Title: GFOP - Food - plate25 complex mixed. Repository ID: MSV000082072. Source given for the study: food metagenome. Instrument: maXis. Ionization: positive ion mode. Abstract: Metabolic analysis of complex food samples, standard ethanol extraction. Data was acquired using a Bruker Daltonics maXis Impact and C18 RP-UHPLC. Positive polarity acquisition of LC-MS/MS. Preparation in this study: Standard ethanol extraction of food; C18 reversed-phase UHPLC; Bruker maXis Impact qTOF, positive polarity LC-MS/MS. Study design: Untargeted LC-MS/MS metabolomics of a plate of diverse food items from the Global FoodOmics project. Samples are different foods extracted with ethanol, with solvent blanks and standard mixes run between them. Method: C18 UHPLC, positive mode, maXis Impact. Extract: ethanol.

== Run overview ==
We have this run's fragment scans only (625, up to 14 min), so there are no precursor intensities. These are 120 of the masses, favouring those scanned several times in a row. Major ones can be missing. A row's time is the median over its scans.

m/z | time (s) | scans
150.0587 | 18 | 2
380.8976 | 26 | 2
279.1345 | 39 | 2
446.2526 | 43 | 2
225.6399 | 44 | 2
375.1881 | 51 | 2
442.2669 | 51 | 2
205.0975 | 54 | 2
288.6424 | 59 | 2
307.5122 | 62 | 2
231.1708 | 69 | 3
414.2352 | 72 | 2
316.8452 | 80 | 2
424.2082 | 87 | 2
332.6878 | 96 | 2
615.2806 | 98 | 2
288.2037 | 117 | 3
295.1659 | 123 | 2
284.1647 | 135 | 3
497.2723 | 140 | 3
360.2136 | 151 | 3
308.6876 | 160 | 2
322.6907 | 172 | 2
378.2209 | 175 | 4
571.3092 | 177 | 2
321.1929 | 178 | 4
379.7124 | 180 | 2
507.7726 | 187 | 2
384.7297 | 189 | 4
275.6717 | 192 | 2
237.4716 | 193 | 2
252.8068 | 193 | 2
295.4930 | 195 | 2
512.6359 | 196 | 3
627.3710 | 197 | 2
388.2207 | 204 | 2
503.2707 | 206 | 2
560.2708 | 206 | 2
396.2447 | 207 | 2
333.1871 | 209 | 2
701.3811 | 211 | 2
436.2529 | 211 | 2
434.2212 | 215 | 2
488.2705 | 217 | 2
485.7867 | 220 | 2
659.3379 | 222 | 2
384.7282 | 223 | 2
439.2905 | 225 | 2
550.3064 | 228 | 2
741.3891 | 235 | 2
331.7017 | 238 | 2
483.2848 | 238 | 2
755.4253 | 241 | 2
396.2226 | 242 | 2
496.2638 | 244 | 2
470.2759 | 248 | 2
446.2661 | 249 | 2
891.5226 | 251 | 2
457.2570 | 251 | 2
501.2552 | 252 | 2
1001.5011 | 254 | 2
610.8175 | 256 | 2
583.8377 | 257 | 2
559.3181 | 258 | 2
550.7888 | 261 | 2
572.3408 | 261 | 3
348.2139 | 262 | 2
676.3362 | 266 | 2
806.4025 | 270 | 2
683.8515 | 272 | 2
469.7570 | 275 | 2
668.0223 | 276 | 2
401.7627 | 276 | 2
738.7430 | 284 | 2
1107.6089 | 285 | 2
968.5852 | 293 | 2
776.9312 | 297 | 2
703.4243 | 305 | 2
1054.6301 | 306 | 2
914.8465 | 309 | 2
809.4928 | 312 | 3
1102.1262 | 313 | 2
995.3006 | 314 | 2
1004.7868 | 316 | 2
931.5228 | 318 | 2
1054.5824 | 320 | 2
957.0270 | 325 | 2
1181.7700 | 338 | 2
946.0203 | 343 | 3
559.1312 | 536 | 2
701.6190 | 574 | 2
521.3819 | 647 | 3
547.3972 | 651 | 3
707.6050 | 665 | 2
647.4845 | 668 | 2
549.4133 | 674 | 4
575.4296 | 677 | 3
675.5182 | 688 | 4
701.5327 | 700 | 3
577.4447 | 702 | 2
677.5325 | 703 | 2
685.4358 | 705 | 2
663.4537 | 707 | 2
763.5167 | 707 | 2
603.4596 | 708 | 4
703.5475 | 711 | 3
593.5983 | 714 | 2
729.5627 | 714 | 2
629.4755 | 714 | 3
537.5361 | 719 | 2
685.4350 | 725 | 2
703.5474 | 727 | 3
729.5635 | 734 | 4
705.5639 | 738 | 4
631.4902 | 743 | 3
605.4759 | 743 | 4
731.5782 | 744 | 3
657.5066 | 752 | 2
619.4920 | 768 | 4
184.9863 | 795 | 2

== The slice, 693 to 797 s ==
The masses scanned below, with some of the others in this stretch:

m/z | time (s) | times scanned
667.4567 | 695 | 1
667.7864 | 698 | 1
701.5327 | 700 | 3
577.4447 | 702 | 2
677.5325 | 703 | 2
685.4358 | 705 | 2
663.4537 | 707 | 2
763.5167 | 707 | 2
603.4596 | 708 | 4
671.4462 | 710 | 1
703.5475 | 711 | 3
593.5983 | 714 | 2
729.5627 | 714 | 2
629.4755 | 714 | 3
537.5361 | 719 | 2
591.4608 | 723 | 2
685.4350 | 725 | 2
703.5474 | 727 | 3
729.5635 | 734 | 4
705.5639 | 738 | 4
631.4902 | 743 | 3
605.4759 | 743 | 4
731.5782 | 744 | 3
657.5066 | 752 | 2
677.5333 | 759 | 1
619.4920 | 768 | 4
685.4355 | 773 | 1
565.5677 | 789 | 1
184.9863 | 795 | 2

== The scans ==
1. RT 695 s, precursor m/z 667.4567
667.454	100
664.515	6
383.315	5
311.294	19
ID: Ion formula probably C34H68O10P+.

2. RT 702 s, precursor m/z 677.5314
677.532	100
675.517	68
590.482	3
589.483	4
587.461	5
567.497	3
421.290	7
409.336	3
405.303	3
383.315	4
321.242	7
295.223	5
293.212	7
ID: Assigned ions: 383.315 C21H44NaO4+, 321.242 C18H34NaO3+, 293.212 C18H29O3+. Ion formula probably C39H74NaO7+.

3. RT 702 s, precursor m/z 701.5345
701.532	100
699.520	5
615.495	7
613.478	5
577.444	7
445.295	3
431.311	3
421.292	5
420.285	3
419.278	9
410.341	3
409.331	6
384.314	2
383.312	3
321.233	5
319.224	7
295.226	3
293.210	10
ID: Ion formula probably C41H74NaO7+.

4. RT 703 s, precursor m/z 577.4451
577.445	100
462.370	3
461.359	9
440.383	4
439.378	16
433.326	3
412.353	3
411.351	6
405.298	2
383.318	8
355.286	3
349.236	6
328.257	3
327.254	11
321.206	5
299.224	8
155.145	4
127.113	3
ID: Ion formula probably C33H62NaO6+.

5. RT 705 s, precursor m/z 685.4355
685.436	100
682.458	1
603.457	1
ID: [M+Na]+ of C42H63O4P, probably Tris(2,4-di-tert-butylphenyl)phosphate, CC(C)(C)c1ccc(OP(=O)(Oc2ccc(C(C)(C)C)cc2C(C)(C)C)Oc2ccc(C(C)(C)C)cc2C(C)(C)C)c(C(C)(C)C)c1. This ion alone may not settle the call. Confidence 0.78.

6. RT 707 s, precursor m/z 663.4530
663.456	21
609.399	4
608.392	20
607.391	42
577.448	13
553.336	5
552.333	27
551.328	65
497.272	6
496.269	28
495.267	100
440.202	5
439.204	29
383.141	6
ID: Elutes with scan 5, and the two masses fit one molecule, C42H63O4P, as [M+Na]+ there and [M+H]+ here. Fragments: 607.391 C38H56O4P+, 551.328 C34H48O4P+, 495.267 C30H40O4P+. Neutral formula C42H63O4P ([M+H]+); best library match Tris(2,4-di-tert-butylphenyl)phosphate, SMILES CC(C)(C)c1ccc(OP(=O)(Oc2ccc(C(C)(C)C)cc2C(C)(C)C)Oc2ccc(C(C)(C)C)cc2C(C)(C)C)c(C(C)(C)C)c1.

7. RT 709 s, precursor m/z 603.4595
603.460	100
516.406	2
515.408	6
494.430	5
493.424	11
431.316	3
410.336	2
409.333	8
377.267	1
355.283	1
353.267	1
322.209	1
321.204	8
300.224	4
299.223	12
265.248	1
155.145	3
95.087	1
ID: Ion formula probably C35H64NaO6+.

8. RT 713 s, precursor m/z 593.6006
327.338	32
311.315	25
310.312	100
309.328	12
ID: Tentatively CCCCCCCCCCCCCCCCCC(=O)NCCNC(=O)CCCCCCCCCCCCCCCCC or a related isomer (C38H76N2O2, [M+H]+). Confidence 0.68.

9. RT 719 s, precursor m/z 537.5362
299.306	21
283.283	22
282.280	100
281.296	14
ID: Tentatively N-[2-(hexadecanoylamino)ethyl]hexadecanamide, CCCCCCCCCCCCCCCC(=O)NCCNC(=O)CCCCCCCCCCCCCCC or a related isomer (C34H68N2O2, [M+H]+). Confidence 0.68. Likely class: Fatty Acyls.

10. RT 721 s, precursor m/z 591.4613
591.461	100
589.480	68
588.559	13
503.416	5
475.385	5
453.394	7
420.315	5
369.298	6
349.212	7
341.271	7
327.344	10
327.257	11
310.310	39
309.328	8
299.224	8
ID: Ion formula probably C34H64NaO6+. This scan alone may not settle the call.

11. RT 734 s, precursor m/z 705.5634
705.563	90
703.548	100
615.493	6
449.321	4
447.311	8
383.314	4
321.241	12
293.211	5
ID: Ion formula probably C41H78NaO7+. This scan alone may not settle the call.

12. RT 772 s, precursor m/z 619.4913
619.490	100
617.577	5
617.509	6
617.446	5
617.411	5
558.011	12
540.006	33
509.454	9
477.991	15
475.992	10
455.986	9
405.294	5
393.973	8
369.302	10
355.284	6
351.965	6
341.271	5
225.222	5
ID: Ion formula C36H68NaO6+; adduct and structure open.

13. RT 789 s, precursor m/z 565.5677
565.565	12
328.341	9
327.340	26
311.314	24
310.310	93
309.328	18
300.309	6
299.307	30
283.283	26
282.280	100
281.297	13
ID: Tentatively N-[2-(hexadecanoylamino)ethyl]octadecanamide, CCCCCCCCCCCCCCCCCC(=O)NCCNC(=O)CCCCCCCCCCCCCCC or a related isomer (C36H72N2O2, [M+H]+). Confidence 0.52.
Structure candidates for C36H72N2O2 [M+H]+, most likely first: N-[2-(hexadecanoylamino)ethyl]octadecanamide, CCCCCCCCCCCCCCCCCC(=O)NCCNC(=O)CCCCCCCCCCCCCCC 0.43; none of these 0.57

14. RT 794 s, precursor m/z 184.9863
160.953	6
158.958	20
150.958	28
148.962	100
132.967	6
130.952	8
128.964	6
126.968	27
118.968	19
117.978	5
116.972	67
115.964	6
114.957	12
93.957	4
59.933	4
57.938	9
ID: Reads as inorganic or metal-containing ion. Confidence 0.80.

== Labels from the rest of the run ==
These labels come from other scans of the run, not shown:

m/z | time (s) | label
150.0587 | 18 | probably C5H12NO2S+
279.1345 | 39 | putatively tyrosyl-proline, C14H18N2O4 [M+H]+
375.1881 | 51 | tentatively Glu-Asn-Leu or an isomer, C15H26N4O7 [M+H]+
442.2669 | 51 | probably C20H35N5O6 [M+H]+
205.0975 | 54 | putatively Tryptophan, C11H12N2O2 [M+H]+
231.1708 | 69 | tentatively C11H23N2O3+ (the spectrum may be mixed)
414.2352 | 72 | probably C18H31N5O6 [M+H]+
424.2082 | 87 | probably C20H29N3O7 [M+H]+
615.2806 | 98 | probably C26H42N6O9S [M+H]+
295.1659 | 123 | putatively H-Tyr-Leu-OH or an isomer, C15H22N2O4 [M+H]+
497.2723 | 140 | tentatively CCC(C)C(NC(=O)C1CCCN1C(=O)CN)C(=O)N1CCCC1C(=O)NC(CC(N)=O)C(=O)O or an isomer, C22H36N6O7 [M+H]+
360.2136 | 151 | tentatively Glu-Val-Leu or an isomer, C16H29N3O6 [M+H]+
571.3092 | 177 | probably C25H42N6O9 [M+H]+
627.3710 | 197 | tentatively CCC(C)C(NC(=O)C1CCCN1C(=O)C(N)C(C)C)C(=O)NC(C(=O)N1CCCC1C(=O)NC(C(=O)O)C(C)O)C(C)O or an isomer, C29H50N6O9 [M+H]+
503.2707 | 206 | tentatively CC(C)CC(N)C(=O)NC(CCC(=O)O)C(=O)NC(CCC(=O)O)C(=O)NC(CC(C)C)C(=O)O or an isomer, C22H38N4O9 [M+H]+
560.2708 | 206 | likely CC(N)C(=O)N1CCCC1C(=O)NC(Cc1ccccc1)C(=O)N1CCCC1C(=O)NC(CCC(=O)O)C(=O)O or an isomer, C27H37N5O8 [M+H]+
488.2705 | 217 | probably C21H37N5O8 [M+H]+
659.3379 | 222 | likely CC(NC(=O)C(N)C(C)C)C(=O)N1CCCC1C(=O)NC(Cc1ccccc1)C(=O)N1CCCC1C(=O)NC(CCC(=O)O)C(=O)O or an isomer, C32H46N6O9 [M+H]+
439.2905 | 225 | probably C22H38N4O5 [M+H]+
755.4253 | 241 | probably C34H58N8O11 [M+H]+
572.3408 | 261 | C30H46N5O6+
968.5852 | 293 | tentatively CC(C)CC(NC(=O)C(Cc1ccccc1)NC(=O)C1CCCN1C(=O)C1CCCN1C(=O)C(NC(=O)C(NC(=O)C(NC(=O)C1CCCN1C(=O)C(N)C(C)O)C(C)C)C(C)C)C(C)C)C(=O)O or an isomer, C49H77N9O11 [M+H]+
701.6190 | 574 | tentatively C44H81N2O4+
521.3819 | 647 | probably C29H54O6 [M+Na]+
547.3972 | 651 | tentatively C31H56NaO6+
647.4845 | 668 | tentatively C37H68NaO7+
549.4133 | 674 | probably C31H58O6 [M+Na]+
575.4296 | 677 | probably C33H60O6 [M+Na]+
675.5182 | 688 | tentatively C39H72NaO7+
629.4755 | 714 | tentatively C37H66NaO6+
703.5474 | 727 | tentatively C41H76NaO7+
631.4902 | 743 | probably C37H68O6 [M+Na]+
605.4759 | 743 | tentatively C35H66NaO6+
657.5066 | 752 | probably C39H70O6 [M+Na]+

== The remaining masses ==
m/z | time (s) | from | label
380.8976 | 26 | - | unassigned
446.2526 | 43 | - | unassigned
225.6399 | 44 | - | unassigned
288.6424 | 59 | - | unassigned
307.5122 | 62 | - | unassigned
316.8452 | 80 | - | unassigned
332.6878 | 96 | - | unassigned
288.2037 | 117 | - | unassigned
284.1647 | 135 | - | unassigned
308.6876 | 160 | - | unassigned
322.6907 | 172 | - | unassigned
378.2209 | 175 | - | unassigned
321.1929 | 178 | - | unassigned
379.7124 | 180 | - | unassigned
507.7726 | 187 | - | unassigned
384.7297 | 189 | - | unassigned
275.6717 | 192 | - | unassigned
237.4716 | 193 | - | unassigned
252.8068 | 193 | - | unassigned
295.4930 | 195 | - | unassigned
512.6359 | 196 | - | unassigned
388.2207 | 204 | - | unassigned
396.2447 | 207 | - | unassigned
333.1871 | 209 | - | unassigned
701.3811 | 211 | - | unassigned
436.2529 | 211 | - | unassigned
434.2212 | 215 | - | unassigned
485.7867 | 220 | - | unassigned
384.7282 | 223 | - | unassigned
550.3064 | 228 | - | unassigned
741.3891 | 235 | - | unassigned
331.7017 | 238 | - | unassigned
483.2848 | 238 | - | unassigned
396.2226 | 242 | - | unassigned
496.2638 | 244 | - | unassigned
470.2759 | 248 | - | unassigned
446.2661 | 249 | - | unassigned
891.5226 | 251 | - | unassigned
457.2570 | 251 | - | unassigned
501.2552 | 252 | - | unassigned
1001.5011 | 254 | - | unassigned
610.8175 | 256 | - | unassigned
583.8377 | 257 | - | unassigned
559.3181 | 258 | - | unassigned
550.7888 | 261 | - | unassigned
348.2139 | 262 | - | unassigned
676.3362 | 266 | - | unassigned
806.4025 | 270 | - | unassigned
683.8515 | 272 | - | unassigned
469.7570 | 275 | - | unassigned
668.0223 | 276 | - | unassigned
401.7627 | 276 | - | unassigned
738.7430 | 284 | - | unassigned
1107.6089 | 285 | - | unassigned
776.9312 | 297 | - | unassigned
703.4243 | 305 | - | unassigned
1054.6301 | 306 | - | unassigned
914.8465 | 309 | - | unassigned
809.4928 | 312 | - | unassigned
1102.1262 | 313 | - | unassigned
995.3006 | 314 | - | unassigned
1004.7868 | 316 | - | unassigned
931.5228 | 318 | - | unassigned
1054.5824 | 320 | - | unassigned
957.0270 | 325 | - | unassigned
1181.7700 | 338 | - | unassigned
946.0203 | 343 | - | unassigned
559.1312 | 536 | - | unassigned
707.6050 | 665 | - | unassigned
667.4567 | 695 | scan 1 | tentatively C34H68O10P+
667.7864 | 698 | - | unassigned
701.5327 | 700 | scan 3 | tentatively C41H74NaO7+
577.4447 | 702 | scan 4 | tentatively C33H62NaO6+
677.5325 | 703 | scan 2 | tentatively C39H74NaO7+
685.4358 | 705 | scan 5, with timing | probably [M+Na]+ of the molecule that gives 663.4537 (putatively Tris(2,4-di-tert-butylphenyl)phosphate), usually a lab contaminant
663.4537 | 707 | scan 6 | putatively Tris(2,4-di-tert-butylphenyl)phosphate, C42H63O4P [M+H]+, usually a lab contaminant
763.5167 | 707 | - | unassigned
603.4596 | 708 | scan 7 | tentatively C35H64NaO6+
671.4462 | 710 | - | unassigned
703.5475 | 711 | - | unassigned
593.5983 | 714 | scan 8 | tentatively CCCCCCCCCCCCCCCCCC(=O)NCCNC(=O)CCCCCCCCCCCCCCCCC or an isomer, C38H76N2O2 [M+H]+, usually a lab contaminant
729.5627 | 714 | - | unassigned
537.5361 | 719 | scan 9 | tentatively N-[2-(hexadecanoylamino)ethyl]hexadecanamide or an isomer, C34H68N2O2 [M+H]+, usually a lab contaminant
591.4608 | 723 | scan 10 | tentatively C34H64NaO6+
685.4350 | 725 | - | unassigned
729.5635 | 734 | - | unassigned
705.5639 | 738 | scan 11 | tentatively C41H78NaO7+
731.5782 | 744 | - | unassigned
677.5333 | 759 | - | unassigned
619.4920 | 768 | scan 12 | probably C36H68NaO6+
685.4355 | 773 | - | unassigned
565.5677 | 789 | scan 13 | tentatively N-[2-(hexadecanoylamino)ethyl]octadecanamide or an isomer, C36H72N2O2 [M+H]+, usually a lab contaminant
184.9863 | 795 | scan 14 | probably an inorganic or metal-containing ion

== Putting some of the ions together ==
- At 707 s, 2 masses probably come from one molecule, putatively Tris(2,4-di-tert-butylphenyl)phosphate (C42H63O4P), usually a lab contaminant: 663.4537 [M+H]+ and 685.4358 [M+Na]+.